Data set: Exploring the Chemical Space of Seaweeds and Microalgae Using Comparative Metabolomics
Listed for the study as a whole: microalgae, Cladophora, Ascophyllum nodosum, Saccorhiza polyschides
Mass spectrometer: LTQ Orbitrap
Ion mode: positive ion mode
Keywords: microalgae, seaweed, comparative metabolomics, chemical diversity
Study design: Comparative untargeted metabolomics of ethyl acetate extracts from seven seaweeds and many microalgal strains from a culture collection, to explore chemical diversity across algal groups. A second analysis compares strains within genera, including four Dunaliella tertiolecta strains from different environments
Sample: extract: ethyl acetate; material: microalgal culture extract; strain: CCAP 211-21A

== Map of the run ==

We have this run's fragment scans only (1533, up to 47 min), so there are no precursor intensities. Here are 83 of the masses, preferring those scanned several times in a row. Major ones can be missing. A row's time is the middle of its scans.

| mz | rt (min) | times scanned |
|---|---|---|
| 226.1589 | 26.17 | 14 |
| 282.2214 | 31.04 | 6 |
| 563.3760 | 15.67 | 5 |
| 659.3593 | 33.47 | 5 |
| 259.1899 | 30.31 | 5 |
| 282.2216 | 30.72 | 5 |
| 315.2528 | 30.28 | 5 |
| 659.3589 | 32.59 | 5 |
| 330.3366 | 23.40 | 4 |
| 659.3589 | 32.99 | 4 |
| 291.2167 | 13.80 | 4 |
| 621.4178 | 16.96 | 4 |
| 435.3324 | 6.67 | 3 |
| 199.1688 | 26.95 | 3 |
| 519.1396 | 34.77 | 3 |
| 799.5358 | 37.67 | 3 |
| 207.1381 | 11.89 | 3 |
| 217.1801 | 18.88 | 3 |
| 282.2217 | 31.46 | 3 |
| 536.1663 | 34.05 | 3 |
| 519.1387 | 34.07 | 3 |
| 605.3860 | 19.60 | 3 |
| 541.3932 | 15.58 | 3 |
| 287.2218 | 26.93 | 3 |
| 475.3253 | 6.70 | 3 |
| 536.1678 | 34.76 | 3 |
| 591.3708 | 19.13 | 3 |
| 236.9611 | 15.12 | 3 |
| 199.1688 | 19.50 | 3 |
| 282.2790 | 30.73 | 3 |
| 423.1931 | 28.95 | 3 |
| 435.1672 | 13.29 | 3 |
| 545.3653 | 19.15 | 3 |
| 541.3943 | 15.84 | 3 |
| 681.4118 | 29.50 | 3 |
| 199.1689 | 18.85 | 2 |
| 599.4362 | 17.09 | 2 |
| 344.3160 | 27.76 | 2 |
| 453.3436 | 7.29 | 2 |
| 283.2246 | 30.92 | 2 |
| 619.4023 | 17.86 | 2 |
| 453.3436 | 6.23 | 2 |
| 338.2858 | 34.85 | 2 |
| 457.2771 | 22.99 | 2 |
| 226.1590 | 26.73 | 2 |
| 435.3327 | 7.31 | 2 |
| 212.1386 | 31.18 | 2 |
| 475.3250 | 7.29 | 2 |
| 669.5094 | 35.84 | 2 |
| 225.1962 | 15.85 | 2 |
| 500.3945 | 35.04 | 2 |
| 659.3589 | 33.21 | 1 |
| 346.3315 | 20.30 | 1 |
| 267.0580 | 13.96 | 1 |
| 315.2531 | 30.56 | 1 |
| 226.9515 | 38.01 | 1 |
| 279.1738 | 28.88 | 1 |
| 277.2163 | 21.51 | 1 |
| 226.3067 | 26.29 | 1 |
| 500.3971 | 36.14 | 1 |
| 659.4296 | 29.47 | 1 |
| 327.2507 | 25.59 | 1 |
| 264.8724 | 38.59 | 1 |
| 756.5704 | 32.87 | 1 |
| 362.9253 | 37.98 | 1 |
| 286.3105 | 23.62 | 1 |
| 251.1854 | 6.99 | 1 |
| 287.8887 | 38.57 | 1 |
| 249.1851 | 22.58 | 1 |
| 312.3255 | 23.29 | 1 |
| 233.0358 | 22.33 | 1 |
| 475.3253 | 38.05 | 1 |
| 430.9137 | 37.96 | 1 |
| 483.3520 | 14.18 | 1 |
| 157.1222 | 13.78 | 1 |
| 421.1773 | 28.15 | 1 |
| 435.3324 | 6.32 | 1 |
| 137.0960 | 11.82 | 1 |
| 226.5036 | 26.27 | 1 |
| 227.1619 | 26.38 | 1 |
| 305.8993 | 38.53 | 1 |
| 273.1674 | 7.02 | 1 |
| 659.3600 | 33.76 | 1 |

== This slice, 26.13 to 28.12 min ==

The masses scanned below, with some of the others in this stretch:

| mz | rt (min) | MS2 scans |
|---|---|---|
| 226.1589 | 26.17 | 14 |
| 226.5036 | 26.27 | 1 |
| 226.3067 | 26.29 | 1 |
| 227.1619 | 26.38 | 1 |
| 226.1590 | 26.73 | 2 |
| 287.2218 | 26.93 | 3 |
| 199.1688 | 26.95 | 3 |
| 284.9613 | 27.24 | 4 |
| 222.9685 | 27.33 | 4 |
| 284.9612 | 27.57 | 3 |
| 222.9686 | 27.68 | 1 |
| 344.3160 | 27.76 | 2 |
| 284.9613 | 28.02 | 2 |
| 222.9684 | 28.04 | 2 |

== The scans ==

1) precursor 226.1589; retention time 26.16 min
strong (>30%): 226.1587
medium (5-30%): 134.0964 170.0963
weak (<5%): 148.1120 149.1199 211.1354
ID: Composition C16H20N+; not identified further. Estimated probability 1.00. Class: Benzene and substituted derivatives.
Peak formulas, by exact mass:
- 226.1587: C16H20N+ (precursor)
- 170.0963: C12H12N+ loss of C4H8
- 149.1199: C10H15N+•
- 134.0964: C9H12N+ loss of C7H8

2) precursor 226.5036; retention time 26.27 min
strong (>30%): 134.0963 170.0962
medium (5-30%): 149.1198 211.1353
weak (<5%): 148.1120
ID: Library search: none. No confident formula.

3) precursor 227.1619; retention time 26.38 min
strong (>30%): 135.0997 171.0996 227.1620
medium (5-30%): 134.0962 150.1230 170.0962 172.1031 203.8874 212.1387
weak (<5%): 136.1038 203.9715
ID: Best ion formula, uncertain: C16H20N+. The selected precursor is its M+1 isotope peak.

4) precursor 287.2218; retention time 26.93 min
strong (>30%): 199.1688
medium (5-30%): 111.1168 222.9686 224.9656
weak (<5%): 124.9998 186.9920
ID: Likely formula C16H30O4 ([M+H]+, ion C16H31O4+). Estimated probability 1.00.
Peak formulas, by exact mass:
- 199.1688: C12H23O2+ loss of C4H8O2
- 111.1168: C8H15+ loss of C8H16O4
Possible structures for C16H30O4 [M+H]+ (probability):
- 2,2,4-Trimethyl-1,3-pentadienol diisobutyrate, CC(C)C(=O)OCC(C)(C)C(OC(=O)C(C)C)C(C)C: 19%
- CCCOC(=O)C(C)(C)CCC(C)(C)C(=O)OCCC (in silico): 4%
- dipropyl 2-(2-methylpropyl)-2-propan-2-ylpropanedioate, CCCOC(=O)C(CC(C)C)(C(=O)OCCC)C(C)C: 3%
- not listed: 74%

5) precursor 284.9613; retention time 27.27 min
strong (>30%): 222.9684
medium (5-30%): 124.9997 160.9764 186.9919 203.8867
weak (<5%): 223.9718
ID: [M+H]+, C6H12Cl3O4P, O=P(OCCCl)(OCCCl)OCCCl, Tris(2-chloroethyl) phosphate [level 2] Isomers are not excluded. Class: Organic acids and derivatives > Organic phosphoric acids and derivatives.

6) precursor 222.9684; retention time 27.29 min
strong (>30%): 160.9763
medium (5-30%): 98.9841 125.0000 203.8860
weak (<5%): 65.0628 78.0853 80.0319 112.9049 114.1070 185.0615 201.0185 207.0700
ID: Composition C4H10Cl2O4P+; not identified further. May be an in-source fragment. Estimated probability 0.95.

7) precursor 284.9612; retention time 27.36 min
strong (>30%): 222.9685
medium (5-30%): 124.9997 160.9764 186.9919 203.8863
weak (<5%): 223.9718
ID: C6H12Cl3O4P, seen as [M+H]+. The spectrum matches Tris(2-chloroethyl) phosphate, O=P(OCCCl)(OCCCl)OCCCl (MSI level 2). Belongs to Organic acids and derivatives / Organic phosphoric acids and derivatives.

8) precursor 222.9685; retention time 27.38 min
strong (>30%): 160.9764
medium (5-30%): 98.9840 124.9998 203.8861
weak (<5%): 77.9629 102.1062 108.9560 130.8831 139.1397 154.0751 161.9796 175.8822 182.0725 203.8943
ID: Composition C4H10Cl2O4P+; not identified further. May be an in-source fragment. Estimated probability 0.95.

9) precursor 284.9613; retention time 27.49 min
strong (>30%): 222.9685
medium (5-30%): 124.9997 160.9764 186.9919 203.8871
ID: Level 2: Tris(2-chloroethyl) phosphate | C6H12Cl3O4P | [M+H]+ | O=P(OCCCl)(OCCCl)OCCCl. Compound class: Organic acids and derivatives / Organic phosphoric acids and derivatives.

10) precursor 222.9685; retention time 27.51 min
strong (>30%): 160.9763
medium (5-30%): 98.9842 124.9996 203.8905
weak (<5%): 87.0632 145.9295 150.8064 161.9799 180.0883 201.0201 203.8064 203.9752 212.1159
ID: Composition C4H10Cl2O4P+; not identified further. May be an in-source fragment. Estimated probability 0.95.

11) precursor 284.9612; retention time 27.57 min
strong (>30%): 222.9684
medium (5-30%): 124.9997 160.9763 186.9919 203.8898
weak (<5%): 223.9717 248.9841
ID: C6H12Cl3O4P, seen as [M+H]+. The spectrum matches Tris(2-chloroethyl) phosphate, O=P(OCCCl)(OCCCl)OCCCl (MSI level 2). Stereochemistry is not determined. Class: Organic acids and derivatives / Organic phosphoric acids and derivatives.
Peak formulas, by exact mass:
- 248.9841: C6H12Cl2O4P+ loss of HCl

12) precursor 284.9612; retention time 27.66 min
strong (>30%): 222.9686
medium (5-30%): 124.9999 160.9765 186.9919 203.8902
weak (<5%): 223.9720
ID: Neutral formula C6H12Cl3O4P ([M+H]+); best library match Tris(2-chloroethyl) phosphate, SMILES O=P(OCCCl)(OCCCl)OCCCl. (Organic acids and derivatives > Organic phosphoric acids and derivatives)

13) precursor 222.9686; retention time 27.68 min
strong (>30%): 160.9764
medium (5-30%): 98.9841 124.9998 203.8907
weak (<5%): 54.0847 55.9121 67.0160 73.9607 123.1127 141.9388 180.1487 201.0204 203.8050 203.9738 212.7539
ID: Composition C4H10Cl2O4P+; not identified further. May be an in-source fragment. Estimated probability 0.95.

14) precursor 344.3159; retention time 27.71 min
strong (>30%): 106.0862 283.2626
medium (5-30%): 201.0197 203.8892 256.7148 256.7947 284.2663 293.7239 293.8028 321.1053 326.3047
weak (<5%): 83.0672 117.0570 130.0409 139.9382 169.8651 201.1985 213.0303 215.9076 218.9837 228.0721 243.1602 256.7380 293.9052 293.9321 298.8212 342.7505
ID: Likely formula C20H41NO3 ([M+H]+, ion C20H42NO3+). Estimated probability 0.97. Class: Fatty Acyls.
Peak formulas, by exact mass:
- 326.3047: C20H40NO2+ loss of H2O
- 283.2626: C18H35O2+ loss of C2H7NO
- 106.0862: C4H12NO2+
Possible structures for C20H41NO3 [M+H]+ (probability):
- N,N-bis(2-hydroxyethyl)hexadecanamide, CCCCCCCCCCCCCCCC(=O)N(CCO)CCO: 43%
- not listed: 57%

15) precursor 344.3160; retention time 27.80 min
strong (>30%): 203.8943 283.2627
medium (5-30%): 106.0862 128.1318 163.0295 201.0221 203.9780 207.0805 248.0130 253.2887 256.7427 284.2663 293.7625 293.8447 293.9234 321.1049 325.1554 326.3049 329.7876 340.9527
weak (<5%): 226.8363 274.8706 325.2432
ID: Composition C20H42NO3+; not identified further. Estimated probability 0.98.
Peak formulas, by exact mass:
- 326.3049: C20H40NO2+ loss of H2O
- 283.2627: C18H35O2+ loss of C2H7NO
- 253.2887: C18H37+ loss of C2H5NO3
- 106.0862: C4H12NO2+
Possible structures for C20H41NO3 [M+H]+ (probability):
- N,N-bis(2-hydroxyethyl)hexadecanamide, CCCCCCCCCCCCCCCC(=O)N(CCO)CCO: 24%
- not listed: 76%

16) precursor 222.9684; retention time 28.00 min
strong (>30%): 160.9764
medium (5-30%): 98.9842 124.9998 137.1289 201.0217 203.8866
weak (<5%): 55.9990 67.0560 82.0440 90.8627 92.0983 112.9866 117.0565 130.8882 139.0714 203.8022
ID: Composition C4H10Cl2O4P+; not identified further. May be an in-source fragment. Estimated probability 0.94.

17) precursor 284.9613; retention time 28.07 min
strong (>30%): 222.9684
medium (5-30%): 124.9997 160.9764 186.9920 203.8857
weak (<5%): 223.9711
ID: Tris(2-chloroethyl) phosphate, C6H12Cl3O4P, [M+H]+, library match (level 2). SMILES C(CCl)OP(=O)(OCCCl)OCCCl. (Organic acids and derivatives > Organic phosphoric acids and derivatives)

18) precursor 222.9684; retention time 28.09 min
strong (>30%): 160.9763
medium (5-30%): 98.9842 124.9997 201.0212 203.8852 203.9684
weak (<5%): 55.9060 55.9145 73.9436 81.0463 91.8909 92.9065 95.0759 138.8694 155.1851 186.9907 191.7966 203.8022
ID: Composition C4H10Cl2O4P+; not identified further. May be an in-source fragment. Estimated probability 0.95.

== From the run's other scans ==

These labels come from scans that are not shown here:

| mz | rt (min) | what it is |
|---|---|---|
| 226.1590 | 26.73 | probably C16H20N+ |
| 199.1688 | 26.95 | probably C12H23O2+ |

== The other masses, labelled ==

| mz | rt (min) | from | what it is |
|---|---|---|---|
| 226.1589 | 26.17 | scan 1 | C16H20N+ |
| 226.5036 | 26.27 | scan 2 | unassigned |
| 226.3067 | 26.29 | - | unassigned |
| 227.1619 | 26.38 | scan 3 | perhaps an isotope peak of C16H20N+ |
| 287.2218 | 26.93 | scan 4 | probably C16H30O4 [M+H]+ |
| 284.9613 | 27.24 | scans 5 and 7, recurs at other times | putatively Tris(2-chloroethyl) phosphate, C6H12Cl3O4P [M+H]+, usually a lab contaminant (perhaps background, or a peak's tail) |
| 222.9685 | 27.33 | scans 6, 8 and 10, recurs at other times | probably C4H10Cl2O4P+ (perhaps background, or a peak's tail) |
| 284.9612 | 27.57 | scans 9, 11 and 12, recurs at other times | putatively Tris(2-chloroethyl) phosphate, C6H12Cl3O4P [M+H]+, usually a lab contaminant (perhaps background, or a peak's tail) |
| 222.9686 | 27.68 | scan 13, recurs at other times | probably C4H10Cl2O4P+ (perhaps background, or a peak's tail) |
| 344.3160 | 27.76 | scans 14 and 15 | probably C20H41NO3 [M+H]+ |
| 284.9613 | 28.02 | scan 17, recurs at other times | putatively Tris(2-chloroethyl) phosphate, C6H12Cl3O4P [M+H]+, usually a lab contaminant (perhaps background, or a peak's tail) |
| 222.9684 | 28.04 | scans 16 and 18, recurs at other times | probably C4H10Cl2O4P+ (perhaps background, or a peak's tail) |